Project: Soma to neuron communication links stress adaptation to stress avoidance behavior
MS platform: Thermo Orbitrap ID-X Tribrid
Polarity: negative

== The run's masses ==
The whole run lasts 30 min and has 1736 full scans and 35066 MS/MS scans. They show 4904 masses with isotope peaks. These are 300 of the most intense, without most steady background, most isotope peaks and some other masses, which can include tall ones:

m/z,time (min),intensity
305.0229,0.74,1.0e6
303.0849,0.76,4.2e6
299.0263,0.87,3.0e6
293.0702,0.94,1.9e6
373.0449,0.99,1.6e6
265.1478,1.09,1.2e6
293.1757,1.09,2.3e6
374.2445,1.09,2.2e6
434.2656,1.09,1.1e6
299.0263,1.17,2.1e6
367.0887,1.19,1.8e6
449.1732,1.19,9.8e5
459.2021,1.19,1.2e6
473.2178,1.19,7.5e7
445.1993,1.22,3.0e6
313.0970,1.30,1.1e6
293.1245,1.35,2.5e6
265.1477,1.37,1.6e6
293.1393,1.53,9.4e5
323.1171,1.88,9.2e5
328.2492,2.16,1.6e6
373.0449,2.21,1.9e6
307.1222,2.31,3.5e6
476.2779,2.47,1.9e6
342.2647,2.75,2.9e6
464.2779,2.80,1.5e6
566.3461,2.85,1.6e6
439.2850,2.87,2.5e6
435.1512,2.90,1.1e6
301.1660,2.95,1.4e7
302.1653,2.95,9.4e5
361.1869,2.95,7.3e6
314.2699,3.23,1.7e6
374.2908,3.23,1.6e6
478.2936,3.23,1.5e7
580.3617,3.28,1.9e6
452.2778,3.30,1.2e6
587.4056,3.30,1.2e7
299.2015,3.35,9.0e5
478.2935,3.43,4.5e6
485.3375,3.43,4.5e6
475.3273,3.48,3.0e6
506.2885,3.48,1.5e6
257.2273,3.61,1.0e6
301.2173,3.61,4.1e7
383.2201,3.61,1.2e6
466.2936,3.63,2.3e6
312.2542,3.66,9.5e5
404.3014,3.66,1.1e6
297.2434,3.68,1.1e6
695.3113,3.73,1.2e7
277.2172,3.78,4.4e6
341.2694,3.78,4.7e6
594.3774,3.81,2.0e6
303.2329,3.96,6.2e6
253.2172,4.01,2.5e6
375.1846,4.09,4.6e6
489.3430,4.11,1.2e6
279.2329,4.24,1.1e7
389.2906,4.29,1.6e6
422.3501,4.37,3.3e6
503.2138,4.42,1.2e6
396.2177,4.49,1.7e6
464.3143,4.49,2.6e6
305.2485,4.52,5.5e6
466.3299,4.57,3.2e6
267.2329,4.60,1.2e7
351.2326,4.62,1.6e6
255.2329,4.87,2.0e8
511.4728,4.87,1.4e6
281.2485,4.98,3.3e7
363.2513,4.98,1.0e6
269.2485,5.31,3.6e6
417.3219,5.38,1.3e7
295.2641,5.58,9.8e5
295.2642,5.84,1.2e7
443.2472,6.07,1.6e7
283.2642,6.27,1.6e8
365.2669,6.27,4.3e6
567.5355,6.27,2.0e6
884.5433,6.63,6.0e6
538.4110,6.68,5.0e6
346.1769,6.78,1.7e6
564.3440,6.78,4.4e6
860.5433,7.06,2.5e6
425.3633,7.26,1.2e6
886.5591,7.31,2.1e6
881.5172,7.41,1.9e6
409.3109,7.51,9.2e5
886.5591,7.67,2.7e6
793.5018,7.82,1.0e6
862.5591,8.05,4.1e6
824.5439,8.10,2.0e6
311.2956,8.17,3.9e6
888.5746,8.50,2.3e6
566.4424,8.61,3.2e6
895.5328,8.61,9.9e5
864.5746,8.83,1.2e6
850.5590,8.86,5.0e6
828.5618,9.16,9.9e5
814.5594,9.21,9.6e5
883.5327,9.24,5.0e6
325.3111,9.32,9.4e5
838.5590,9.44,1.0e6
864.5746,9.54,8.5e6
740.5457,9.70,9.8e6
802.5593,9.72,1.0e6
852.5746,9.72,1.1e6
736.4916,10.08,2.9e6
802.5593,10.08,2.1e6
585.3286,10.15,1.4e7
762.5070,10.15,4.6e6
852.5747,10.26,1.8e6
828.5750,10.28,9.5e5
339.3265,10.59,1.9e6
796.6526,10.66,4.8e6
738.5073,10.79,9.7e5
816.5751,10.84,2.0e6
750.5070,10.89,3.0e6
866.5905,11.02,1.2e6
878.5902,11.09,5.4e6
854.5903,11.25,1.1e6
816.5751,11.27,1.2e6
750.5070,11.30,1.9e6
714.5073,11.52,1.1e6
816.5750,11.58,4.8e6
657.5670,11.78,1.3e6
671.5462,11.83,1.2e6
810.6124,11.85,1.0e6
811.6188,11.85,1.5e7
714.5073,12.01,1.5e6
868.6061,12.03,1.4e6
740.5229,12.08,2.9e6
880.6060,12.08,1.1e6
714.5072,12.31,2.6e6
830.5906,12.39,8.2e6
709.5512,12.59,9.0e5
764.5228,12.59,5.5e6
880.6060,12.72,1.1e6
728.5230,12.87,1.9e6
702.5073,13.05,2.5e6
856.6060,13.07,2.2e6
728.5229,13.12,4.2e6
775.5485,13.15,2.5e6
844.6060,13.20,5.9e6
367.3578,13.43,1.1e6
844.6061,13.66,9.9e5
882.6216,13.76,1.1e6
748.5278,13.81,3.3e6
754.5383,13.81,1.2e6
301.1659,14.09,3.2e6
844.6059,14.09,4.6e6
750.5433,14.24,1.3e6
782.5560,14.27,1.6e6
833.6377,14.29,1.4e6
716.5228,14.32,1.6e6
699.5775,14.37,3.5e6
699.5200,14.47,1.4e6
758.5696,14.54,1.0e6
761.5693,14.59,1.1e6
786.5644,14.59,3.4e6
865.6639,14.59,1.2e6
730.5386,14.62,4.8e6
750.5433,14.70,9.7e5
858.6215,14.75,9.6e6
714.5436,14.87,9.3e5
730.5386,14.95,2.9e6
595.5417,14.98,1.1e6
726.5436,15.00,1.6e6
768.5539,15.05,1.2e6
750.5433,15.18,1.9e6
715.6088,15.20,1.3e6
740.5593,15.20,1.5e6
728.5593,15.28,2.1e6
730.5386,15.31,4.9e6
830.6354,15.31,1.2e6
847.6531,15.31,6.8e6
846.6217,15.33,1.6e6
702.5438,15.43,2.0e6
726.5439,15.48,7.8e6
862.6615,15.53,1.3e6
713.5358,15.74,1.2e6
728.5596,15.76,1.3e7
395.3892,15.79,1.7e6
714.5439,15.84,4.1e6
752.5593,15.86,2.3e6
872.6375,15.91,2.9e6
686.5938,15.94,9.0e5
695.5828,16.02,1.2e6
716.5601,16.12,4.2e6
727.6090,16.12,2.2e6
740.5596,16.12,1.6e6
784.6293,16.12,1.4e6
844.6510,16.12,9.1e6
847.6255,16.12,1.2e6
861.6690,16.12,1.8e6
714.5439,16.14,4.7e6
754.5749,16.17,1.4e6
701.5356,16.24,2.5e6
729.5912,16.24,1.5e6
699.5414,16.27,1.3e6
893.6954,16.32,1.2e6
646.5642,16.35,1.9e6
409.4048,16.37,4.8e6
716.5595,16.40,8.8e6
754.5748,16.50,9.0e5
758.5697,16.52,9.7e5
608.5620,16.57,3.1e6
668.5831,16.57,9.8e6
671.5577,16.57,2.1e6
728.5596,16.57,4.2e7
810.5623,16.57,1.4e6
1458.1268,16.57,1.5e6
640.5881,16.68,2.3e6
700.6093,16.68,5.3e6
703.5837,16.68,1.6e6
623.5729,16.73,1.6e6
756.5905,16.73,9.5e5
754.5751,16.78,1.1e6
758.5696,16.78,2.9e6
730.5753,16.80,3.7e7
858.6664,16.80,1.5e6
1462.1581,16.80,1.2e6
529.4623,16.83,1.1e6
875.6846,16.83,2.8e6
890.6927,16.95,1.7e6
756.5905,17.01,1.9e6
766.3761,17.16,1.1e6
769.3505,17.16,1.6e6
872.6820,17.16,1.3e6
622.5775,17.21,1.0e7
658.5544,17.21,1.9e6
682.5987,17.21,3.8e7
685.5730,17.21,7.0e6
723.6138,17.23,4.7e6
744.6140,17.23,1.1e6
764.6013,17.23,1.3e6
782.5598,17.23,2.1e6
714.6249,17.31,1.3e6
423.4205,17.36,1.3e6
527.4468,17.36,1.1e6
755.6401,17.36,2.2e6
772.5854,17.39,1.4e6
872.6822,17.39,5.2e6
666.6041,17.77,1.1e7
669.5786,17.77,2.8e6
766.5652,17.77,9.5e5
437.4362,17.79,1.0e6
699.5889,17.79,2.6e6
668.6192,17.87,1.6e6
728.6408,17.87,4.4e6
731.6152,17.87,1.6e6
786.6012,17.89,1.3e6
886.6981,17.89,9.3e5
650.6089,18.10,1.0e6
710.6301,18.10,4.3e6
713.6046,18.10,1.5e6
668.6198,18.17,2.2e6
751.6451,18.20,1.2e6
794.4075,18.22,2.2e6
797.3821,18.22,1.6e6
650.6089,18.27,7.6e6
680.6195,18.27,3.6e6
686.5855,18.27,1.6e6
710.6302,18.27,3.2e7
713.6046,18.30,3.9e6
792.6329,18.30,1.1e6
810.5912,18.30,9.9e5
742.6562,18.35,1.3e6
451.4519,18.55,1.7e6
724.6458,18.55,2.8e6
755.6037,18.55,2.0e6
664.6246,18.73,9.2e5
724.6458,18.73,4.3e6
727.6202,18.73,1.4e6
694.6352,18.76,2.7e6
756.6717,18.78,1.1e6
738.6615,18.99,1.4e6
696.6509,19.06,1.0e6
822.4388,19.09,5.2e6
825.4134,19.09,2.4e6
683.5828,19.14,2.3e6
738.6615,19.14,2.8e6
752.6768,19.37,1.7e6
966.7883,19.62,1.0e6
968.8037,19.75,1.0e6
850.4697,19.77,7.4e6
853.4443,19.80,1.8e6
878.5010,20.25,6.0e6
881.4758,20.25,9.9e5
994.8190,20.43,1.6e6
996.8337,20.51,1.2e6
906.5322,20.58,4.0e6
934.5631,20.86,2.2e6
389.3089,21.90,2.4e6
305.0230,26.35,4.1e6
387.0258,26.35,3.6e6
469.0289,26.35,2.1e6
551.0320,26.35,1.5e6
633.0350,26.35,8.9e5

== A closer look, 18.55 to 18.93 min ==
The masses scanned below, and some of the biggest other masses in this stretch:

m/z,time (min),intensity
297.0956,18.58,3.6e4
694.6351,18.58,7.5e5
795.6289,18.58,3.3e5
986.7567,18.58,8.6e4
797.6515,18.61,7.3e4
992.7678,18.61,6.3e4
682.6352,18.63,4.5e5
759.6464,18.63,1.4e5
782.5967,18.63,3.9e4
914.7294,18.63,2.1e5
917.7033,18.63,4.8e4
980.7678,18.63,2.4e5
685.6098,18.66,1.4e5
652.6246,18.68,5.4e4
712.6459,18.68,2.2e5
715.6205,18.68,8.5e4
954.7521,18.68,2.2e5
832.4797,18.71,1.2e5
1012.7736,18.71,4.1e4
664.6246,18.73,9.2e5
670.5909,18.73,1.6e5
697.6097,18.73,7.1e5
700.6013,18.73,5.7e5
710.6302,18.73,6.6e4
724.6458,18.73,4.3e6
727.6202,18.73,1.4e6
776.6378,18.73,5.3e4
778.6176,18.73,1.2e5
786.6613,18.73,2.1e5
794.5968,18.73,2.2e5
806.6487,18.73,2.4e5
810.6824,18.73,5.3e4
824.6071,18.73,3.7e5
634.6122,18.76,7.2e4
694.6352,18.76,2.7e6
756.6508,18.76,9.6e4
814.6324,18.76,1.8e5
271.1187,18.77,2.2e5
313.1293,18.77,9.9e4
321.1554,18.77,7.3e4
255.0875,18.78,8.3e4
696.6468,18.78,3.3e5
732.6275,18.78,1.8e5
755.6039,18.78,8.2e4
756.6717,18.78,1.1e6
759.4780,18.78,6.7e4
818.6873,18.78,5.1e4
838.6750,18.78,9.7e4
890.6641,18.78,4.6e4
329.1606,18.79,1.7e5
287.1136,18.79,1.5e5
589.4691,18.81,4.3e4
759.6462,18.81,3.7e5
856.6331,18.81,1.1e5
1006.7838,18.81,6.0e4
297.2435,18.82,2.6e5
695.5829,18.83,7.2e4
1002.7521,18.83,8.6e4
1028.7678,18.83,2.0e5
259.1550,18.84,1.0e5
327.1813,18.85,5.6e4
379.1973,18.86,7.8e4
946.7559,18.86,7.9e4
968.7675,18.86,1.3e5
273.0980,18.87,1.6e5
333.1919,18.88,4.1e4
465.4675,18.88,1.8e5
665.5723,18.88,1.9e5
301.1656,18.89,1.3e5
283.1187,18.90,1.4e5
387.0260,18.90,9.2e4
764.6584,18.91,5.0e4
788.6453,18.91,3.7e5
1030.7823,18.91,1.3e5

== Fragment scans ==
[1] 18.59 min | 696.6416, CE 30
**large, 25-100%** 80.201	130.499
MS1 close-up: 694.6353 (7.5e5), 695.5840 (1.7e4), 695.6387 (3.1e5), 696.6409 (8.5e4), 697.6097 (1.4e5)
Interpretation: Tentative composition C43H84NO5-. What was isolated is the M+2 isotope of that ion.

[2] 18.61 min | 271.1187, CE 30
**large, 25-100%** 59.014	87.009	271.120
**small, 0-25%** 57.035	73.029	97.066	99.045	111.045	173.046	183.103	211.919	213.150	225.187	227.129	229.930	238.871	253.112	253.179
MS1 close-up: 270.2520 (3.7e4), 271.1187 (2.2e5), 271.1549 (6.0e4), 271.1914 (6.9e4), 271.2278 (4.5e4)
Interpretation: The ion is C13H19O6-. Confidence 0.98.
Fragment ions: 57.035 C3H5O-; 59.014 C2H3O2-; 73.029 C3H5O2- (C10H14O4 lost); 87.009 C3H3O3- (C10H16O3 lost); 97.066 C6H9O- (C7H10O5 lost); 99.045 C5H7O2- (C8H12O4 lost); 111.045 C6H7O2- (C7H12O4 lost); 173.046 C7H9O5- (C6H10O lost); 183.103 C10H15O3- (C3H4O3 lost); 227.129 C12H19O4- (CO2 lost); 271.120 C13H19O6- (precursor)

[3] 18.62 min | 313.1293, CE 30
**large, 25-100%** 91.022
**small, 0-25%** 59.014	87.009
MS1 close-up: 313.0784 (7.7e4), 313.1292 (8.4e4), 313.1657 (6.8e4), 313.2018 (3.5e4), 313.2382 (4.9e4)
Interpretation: Tentative composition C15H21O7-. Another ion of the same compound would help confirm this. Some main peaks are unassigned, so the spectrum may be mixed. The spectrum may be mixed.

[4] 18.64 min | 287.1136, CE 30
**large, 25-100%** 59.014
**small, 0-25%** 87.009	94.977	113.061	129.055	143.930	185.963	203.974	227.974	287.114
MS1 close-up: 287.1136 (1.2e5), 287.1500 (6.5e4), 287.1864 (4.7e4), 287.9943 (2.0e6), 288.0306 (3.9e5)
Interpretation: Tentative composition C13H19O7-. Confidence 0.56. The spectrum may be mixed.
Fragment ions: 59.014 C2H3O2-; 287.114 C13H19O7- (precursor)

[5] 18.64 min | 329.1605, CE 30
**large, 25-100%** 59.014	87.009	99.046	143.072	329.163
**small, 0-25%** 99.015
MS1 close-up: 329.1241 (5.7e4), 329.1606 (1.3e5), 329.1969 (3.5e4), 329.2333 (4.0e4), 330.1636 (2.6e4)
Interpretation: Ranked ion formulas (unconfirmed): C16H25O7- 0.76. Under C16H25O7-: fragment formulas: 143.072 C7H11O3-, 99.046 C5H7O2-, 87.009 C3H3O3-, 59.014 C2H3O2-. The spectrum may be mixed.

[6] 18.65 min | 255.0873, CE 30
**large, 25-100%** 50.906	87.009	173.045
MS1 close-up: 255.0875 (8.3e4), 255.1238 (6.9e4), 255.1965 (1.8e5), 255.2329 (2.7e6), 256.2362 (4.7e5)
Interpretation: Tentative composition C12H15O6-. Confidence 0.75. The spectrum may be mixed.
Fragment ions: 87.009 C3H3O3- (C9H12O3 lost); 173.045 C7H9O5- (C5H6O lost)

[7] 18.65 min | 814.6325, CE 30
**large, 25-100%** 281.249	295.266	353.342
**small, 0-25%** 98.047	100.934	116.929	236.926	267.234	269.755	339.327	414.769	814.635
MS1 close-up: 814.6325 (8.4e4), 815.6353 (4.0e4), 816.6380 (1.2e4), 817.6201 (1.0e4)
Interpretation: C46H89NO8P-; most likely C46H90NO8P as [M-H]-. No structure assigned. Confidence 0.92. Class: Glycerophospholipids.
Fragment ions: 267.234 C17H31O2-; 281.249 C18H33O2-; 339.327 C22H43O2-; 353.342 C23H45O2-; 814.635 C46H89NO8P- (precursor)

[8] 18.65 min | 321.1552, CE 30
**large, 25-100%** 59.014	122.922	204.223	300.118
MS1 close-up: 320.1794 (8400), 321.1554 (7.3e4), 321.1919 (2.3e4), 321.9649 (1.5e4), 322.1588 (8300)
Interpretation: The ion is C14H25O8-. Some main peaks are unassigned, so the spectrum may be mixed.

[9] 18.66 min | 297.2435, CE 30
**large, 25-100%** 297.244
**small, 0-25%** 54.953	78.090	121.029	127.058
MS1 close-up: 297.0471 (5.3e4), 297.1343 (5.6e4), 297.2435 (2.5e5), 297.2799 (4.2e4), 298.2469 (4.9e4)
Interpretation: The ion is C18H33O3-. A better scan would help confirm this. The spectrum may be mixed.

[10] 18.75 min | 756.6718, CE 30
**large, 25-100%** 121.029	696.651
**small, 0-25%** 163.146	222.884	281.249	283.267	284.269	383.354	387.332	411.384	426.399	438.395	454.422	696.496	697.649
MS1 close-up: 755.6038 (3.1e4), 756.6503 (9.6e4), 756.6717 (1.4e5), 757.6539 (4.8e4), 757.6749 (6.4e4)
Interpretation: C45H90NO7-; most likely C43H87NO5 as [M+CH3COO]-. No structure assigned. Confidence 0.96.
Fragment ions: 121.029 C7H5O2-; 383.354 C24H47O3-; 411.384 C26H51O3-; 438.395 C27H52NO3-; 696.651 C43H86NO5- (C2H4O2 lost)

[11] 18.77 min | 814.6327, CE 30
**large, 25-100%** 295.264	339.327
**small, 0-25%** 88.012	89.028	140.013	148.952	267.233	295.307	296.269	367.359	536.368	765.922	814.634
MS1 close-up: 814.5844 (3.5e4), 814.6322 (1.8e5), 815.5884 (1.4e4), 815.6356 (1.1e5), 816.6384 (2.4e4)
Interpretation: Level 3: PE 19:1_22:0 | C46H90NO8P | [M-H]-. Double-bond positions are not determined.
Fragment ions: 140.013 C2H7NO4P-; 267.233 C17H31O2-; 295.264 C19H35O2-; 339.327 C22H43O2-; 367.359 C24H47O2-; 814.634 C46H89NO8P- (precursor)

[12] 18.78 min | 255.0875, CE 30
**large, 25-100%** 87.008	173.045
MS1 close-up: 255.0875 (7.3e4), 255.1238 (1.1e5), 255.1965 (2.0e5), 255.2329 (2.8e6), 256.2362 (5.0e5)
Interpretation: The ion is C12H15O6-. Confidence 0.97.
Fragment ions: 87.008 C3H3O3- (C9H12O3 lost); 173.045 C7H9O5- (C5H6O lost)

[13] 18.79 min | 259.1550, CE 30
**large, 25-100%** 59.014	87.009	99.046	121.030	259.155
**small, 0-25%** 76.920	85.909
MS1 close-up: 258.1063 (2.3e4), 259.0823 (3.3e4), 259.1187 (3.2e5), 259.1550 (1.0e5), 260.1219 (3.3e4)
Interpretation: The ion is C13H23O5-. Confidence 1.00.
Fragment ions: 59.014 C2H3O2-; 87.009 C3H3O3- (C10H20O2 lost); 99.046 C5H7O2- (C8H16O3 lost); 121.030 C7H5O2-; 259.155 C13H23O5- (precursor)

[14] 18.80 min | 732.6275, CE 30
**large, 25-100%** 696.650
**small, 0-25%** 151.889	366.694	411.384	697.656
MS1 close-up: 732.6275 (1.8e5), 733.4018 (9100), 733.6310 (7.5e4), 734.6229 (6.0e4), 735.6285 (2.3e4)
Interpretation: Elutes with scan 10, and together they fit one molecule, C43H87NO5, as [M+CH3COO]- there and [M+Cl]- here. The ion is then C43H87ClNO5-.
Fragment ions: 411.384 C26H51O3-; 696.650 C43H86NO5- (HCl lost)

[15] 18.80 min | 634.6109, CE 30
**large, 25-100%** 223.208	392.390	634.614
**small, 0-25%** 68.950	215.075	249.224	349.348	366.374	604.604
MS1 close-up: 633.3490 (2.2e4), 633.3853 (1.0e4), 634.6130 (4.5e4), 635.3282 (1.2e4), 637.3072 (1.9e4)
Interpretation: C41H80NO3-; most likely C41H81NO3 as [M-H]-. No structure assigned. Confidence 0.96. Class: Sphingolipids.
Fragment ions: 349.348 C24H45O-; 366.374 C24H48NO-; 392.390 C26H50NO-; 604.604 C40H78NO2- (CH2O lost); 634.614 C41H80NO3- (precursor)

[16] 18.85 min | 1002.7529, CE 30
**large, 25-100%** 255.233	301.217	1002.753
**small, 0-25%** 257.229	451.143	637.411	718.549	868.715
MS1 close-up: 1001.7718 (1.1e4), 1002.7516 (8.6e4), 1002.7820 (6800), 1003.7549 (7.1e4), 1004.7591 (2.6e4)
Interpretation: C59H105NO9P-; most likely C59H106NO9P as [M-H]-. No structure assigned. Confidence 0.82. Class: Glycerophospholipids.
Ranked candidates for C59H106NO9P [M-H]-: 0.20 CCC=CCC=CCC=CCC=CCC=CCCCC(=O)OC(COC(=O)CCCCCCCCCCCCCCC)COP(=O)(O)OCCNC(=O)CCCCCCCCCCCCCCCCC; 0.06 CCC=CCC=CCC=CCC=CCC=CCCCC(=O)OCC(COP(=O)(O)OCCNC(=O)CCCCCCCCCCCCCCCCC)OC(=O)CCCCCCCCCCCCCCC; 0.74 something else
Fragment ions: 255.233 C16H31O2-; 301.217 C20H29O2-; 637.411 C35H60NO7P-•; 868.715 C51H99NO7P- (C8H6O2 lost); 1002.753 C59H105NO9P- (precursor)

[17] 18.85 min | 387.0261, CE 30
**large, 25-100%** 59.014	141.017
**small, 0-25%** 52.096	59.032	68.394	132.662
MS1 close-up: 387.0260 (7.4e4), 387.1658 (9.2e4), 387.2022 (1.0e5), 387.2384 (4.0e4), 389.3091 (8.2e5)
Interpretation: Likely salt cluster ion: C10H15O10Na4-. A better scan would help confirm this. Confidence 0.81. The spectrum may be mixed.

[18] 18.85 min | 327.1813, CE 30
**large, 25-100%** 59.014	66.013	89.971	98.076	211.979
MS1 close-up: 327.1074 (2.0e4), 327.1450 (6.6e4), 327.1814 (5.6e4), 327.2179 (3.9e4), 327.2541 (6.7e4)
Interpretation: Tentative composition C17H27O6-. The spectrum may be mixed.

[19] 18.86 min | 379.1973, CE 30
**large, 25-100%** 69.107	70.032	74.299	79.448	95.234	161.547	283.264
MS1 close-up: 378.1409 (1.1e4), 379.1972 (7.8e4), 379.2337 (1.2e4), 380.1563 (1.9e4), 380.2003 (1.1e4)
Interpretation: Tentative composition C17H31O9-. A better scan would help confirm this. Some main peaks are unassigned, so the spectrum may be mixed.

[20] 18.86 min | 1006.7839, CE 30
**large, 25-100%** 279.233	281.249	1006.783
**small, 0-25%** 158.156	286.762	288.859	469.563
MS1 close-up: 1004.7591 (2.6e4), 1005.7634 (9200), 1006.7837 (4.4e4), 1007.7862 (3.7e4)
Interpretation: Tentative composition C59H109NO9P-. Confidence 0.69.
Ranked candidates for C59H110NO9P [M-H]-: 0.08 CCCCCC=CCC=CCCCCCCCC(=O)OCC(COP(=O)(O)OCCNC(=O)CCCCCCCCC)OC(=O)CCCCCCCCCCCCCCCC=CCCCCCCCC; 0.03 CCCCCC=CCC=CCCCCCCCC(=O)OCC(COP(=O)(O)OCCNC(=O)CCCCCCCCCCCCCCCCC)OC(=O)CCCCC=CCCCCCCCCCCC; 0.03 CCCCCC=CCC=CCCCCCCCC(=O)OC(COC(=O)CCCCCCCCCC=CCCCCCC)COP(=O)(O)OCCNC(=O)CCCCCCCCCCCCCCCCC; 0.86 something else
Fragment ions: 279.233 C18H31O2-; 281.249 C18H33O2-; 1006.783 C59H109NO9P- (precursor)

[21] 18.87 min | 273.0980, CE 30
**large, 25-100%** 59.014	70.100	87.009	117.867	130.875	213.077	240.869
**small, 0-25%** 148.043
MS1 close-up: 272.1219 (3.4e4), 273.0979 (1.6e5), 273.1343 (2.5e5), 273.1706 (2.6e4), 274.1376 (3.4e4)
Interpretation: The ion is C12H17O7-. Confidence 0.99.
Fragment ions: 59.014 C2H3O2-; 87.009 C3H3O3- (C9H14O4 lost); 213.077 C10H13O5- (C2H4O2 lost)

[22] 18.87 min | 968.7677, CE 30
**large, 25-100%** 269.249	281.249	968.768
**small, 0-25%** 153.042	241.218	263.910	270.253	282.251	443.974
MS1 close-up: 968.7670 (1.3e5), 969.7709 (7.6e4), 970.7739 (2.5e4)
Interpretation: C56H107NO9P-; most likely C56H108NO9P as [M-H]-. No structure assigned. Confidence 0.74. Class: Glycerophospholipids.
Ranked candidates for C56H108NO9P [M-H]-: 0.09 CCCCCCC=CCCCCCCCCCC(=O)OCC(COP(=O)(O)OCCNC(=O)CCCCCCCCCCCCCCC)OC(=O)CCCCCCCCCCCCCCCC; 0.07 CCCCCCCCC=CCCCCCCCC(=O)OC(COC(=O)CCCCCCCCCCCCCCCC)COP(=O)(O)OCCNC(=O)CCCCCCCCCCCCCCC; 0.84 something else
Fragment ions: 241.218 C15H29O2-; 269.249 C17H33O2-; 281.249 C18H33O2-; 968.768 C56H107NO9P- (precursor)

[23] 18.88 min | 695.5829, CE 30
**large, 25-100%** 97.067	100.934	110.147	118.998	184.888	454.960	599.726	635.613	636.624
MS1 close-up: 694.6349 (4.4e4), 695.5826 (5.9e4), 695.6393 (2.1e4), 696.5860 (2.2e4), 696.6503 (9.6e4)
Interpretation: Likely inorganic or metal-containing ion. A better scan would help confirm this. Confidence 0.78.

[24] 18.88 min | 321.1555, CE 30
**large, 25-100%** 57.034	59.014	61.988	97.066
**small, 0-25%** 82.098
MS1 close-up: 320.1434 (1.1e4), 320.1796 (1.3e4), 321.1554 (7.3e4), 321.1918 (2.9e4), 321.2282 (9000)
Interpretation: Tentative composition C14H25O8-. Confidence 0.65.
Fragment ions: 57.034 C3H5O-; 59.014 C2H3O2-; 97.066 C6H9O-

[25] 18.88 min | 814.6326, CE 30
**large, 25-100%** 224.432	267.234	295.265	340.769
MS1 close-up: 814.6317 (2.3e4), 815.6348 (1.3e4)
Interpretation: The ion is C46H89NO8P-.

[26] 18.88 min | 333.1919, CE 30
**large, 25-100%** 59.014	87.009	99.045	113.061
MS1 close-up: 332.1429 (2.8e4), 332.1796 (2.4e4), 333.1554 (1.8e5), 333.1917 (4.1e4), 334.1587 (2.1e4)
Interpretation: Tentative composition C16H29O7-. A better scan would help confirm this. Confidence 0.85. The spectrum may be mixed.
Fragment ions: 59.014 C2H3O2-; 87.009 C3H3O3-; 99.045 C5H7O2-; 113.061 C6H9O2-

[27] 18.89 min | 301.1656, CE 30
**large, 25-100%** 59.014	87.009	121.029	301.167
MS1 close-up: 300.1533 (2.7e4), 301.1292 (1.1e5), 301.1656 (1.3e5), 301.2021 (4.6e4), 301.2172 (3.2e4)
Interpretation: The ion is C15H25O6-. Confidence 0.98.
Fragment ions: 59.014 C2H3O2-; 87.009 C3H3O3-; 121.029 C7H5O2-; 301.167 C15H25O6- (precursor)

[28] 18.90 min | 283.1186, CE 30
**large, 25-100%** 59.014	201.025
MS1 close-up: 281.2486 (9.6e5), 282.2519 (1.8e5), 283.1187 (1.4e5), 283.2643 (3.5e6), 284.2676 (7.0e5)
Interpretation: The ion is C14H19O6-. Another ion of the same compound would help confirm this. Confidence 0.90.
Fragment ions: 59.014 C2H3O2-

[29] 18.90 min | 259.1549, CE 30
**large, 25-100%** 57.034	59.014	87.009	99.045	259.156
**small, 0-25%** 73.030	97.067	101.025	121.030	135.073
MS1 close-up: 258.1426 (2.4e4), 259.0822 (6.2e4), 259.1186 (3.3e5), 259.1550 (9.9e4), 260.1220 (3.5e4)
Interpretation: The ion is C13H23O5-. Confidence 1.00.
Fragment ions: 57.034 C3H5O-; 59.014 C2H3O2-; 73.030 C3H5O2- (C10H18O3 lost); 87.009 C3H3O3- (C10H20O2 lost); 97.067 C6H9O- (C7H14O4 lost); 99.045 C5H7O2- (C8H16O3 lost); 101.025 C4H5O3- (C9H18O2 lost); 121.030 C7H5O2-; 259.156 C13H23O5- (precursor)

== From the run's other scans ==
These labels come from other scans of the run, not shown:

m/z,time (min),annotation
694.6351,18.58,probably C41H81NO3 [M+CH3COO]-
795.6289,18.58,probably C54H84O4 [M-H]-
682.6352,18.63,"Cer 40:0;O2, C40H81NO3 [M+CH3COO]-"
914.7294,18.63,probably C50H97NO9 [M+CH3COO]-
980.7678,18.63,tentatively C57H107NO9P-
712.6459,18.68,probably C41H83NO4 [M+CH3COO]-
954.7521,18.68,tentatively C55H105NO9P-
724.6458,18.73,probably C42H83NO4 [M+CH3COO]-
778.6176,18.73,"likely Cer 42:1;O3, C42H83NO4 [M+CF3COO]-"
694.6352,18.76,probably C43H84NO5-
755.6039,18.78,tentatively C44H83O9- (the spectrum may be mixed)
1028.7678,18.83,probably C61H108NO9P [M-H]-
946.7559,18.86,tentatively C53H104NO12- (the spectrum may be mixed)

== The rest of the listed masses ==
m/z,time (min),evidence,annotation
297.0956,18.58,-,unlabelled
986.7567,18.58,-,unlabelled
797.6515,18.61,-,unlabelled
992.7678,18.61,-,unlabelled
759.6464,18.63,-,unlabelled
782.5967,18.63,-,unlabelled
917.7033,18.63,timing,probably [M+NO3]- of the molecule that gives 914.7294 (C50H97NO9)
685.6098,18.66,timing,probably [M+NO3]- of the molecule that gives 682.6352 (Cer 40:0;O2)
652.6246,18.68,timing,probably [M-H]- of the molecule that gives 712.6459 (C41H83NO4)
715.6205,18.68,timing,probably [M+NO3]- of the molecule that gives 712.6459 (C41H83NO4)
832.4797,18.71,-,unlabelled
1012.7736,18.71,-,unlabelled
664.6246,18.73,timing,probably [M-H]- of the molecule that gives 778.6176 (likely Cer 42:1;O3)
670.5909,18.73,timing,probably [M+Cl]- of the molecule that gives 694.6352 (C41H81NO3)
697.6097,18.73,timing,probably [M+NO3]- of the molecule that gives 694.6352 (C41H81NO3)
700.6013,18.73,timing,probably [M+Cl]- of the molecule that gives 778.6176 (likely Cer 42:1;O3)
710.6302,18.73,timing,probably [M+HCOO]- of the molecule that gives 778.6176 (likely Cer 42:1;O3)
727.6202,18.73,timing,probably [M+NO3]- of the molecule that gives 778.6176 (likely Cer 42:1;O3)
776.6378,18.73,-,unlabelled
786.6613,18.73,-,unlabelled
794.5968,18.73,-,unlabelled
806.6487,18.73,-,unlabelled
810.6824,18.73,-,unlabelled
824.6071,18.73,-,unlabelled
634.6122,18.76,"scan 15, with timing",probably [M-H]- of the molecule that gives 694.6352 (C41H81NO3)
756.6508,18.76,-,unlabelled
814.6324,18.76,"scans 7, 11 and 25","PE 19:1_22:0, C46H90NO8P [M-H]-"
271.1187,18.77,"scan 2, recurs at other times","C13H19O6- (perhaps background, or a peak's tail)"
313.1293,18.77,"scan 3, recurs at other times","tentatively C15H21O7- (the spectrum may be mixed) (perhaps background, or a peak's tail)"
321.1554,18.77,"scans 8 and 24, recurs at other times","probably C14H25O8- (the spectrum may be mixed) (perhaps background, or a peak's tail)"
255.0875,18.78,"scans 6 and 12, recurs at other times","tentatively C12H15O6- (the spectrum may be mixed) (perhaps background, or a peak's tail)"
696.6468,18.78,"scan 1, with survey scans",probably an isotope peak of 694.6352
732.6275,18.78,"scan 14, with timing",probably [M+Cl]- of the molecule that gives 756.6717 (C43H87NO5)
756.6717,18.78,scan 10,probably C43H87NO5 [M+CH3COO]-
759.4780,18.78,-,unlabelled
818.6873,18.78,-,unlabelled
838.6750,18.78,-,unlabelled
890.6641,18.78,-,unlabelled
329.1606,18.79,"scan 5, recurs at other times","unlabelled (perhaps background, or a peak's tail)"
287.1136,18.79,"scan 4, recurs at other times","tentatively C13H19O7- (the spectrum may be mixed) (perhaps background, or a peak's tail)"
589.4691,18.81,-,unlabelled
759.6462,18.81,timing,probably [M+NO3]- of the molecule that gives 756.6717 (C43H87NO5)
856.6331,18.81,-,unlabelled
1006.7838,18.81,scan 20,tentatively C59H109NO9P-
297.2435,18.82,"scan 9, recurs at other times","probably C18H33O3- (the spectrum may be mixed) (perhaps background, or a peak's tail)"
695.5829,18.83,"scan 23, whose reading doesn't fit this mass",unlabelled
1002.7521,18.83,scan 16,probably C59H106NO9P [M-H]-
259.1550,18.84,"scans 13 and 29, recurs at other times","C13H23O5- (perhaps background, or a peak's tail)"
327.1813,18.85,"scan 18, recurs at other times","tentatively C17H27O6- (the spectrum may be mixed) (perhaps background, or a peak's tail)"
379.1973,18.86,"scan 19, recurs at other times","tentatively C17H31O9- (the spectrum may be mixed) (perhaps background, or a peak's tail)"
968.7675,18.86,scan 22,probably C56H108NO9P [M-H]-
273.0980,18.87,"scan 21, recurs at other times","C12H17O7- (perhaps background, or a peak's tail)"
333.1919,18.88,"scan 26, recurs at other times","tentatively C16H29O7- (the spectrum may be mixed) (perhaps background, or a peak's tail)"
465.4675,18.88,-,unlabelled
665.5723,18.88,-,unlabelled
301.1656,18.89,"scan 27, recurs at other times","C15H25O6- (perhaps background, or a peak's tail)"
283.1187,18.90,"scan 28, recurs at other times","probably C14H19O6- (perhaps background, or a peak's tail)"
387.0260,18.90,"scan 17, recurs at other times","probably a salt cluster ion (perhaps background, or a peak's tail)"
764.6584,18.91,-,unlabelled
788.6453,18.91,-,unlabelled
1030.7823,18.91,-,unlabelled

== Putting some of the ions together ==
- At 18.63 min, 2 masses probably come from one molecule, Cer 40:0;O2 (C40H81NO3): 682.6352 [M+CH3COO]- and 685.6098 [M+NO3]-.
- At 18.63 min, 2 masses probably come from one molecule, C50H97NO9: 914.7294 [M+CH3COO]- and 917.7033 [M+NO3]-.
- At 18.68 min, 3 masses probably come from one molecule, C41H83NO4: 712.6459 [M+CH3COO]-, 652.6246 [M-H]- and 715.6205 [M+NO3]-.
- At 18.73 min, 5 masses probably come from one molecule, likely Cer 42:1;O3 (C42H83NO4): 778.6176 [M+CF3COO]-, 664.6246 [M-H]-, 710.6302 [M+HCOO]-, 700.6013 [M+Cl]- and 727.6202 [M+NO3]-.
- At 18.76 min, 4 masses probably come from one molecule, C41H81NO3: 694.6352 [M+CH3COO]-, 634.6122 [M-H]-, 670.5909 [M+Cl]- and 697.6097 [M+NO3]-.
- At 18.78 min, 3 masses probably come from one molecule, C43H87NO5: 756.6717 [M+CH3COO]-, 732.6275 [M+Cl]- and 759.6462 [M+NO3]-.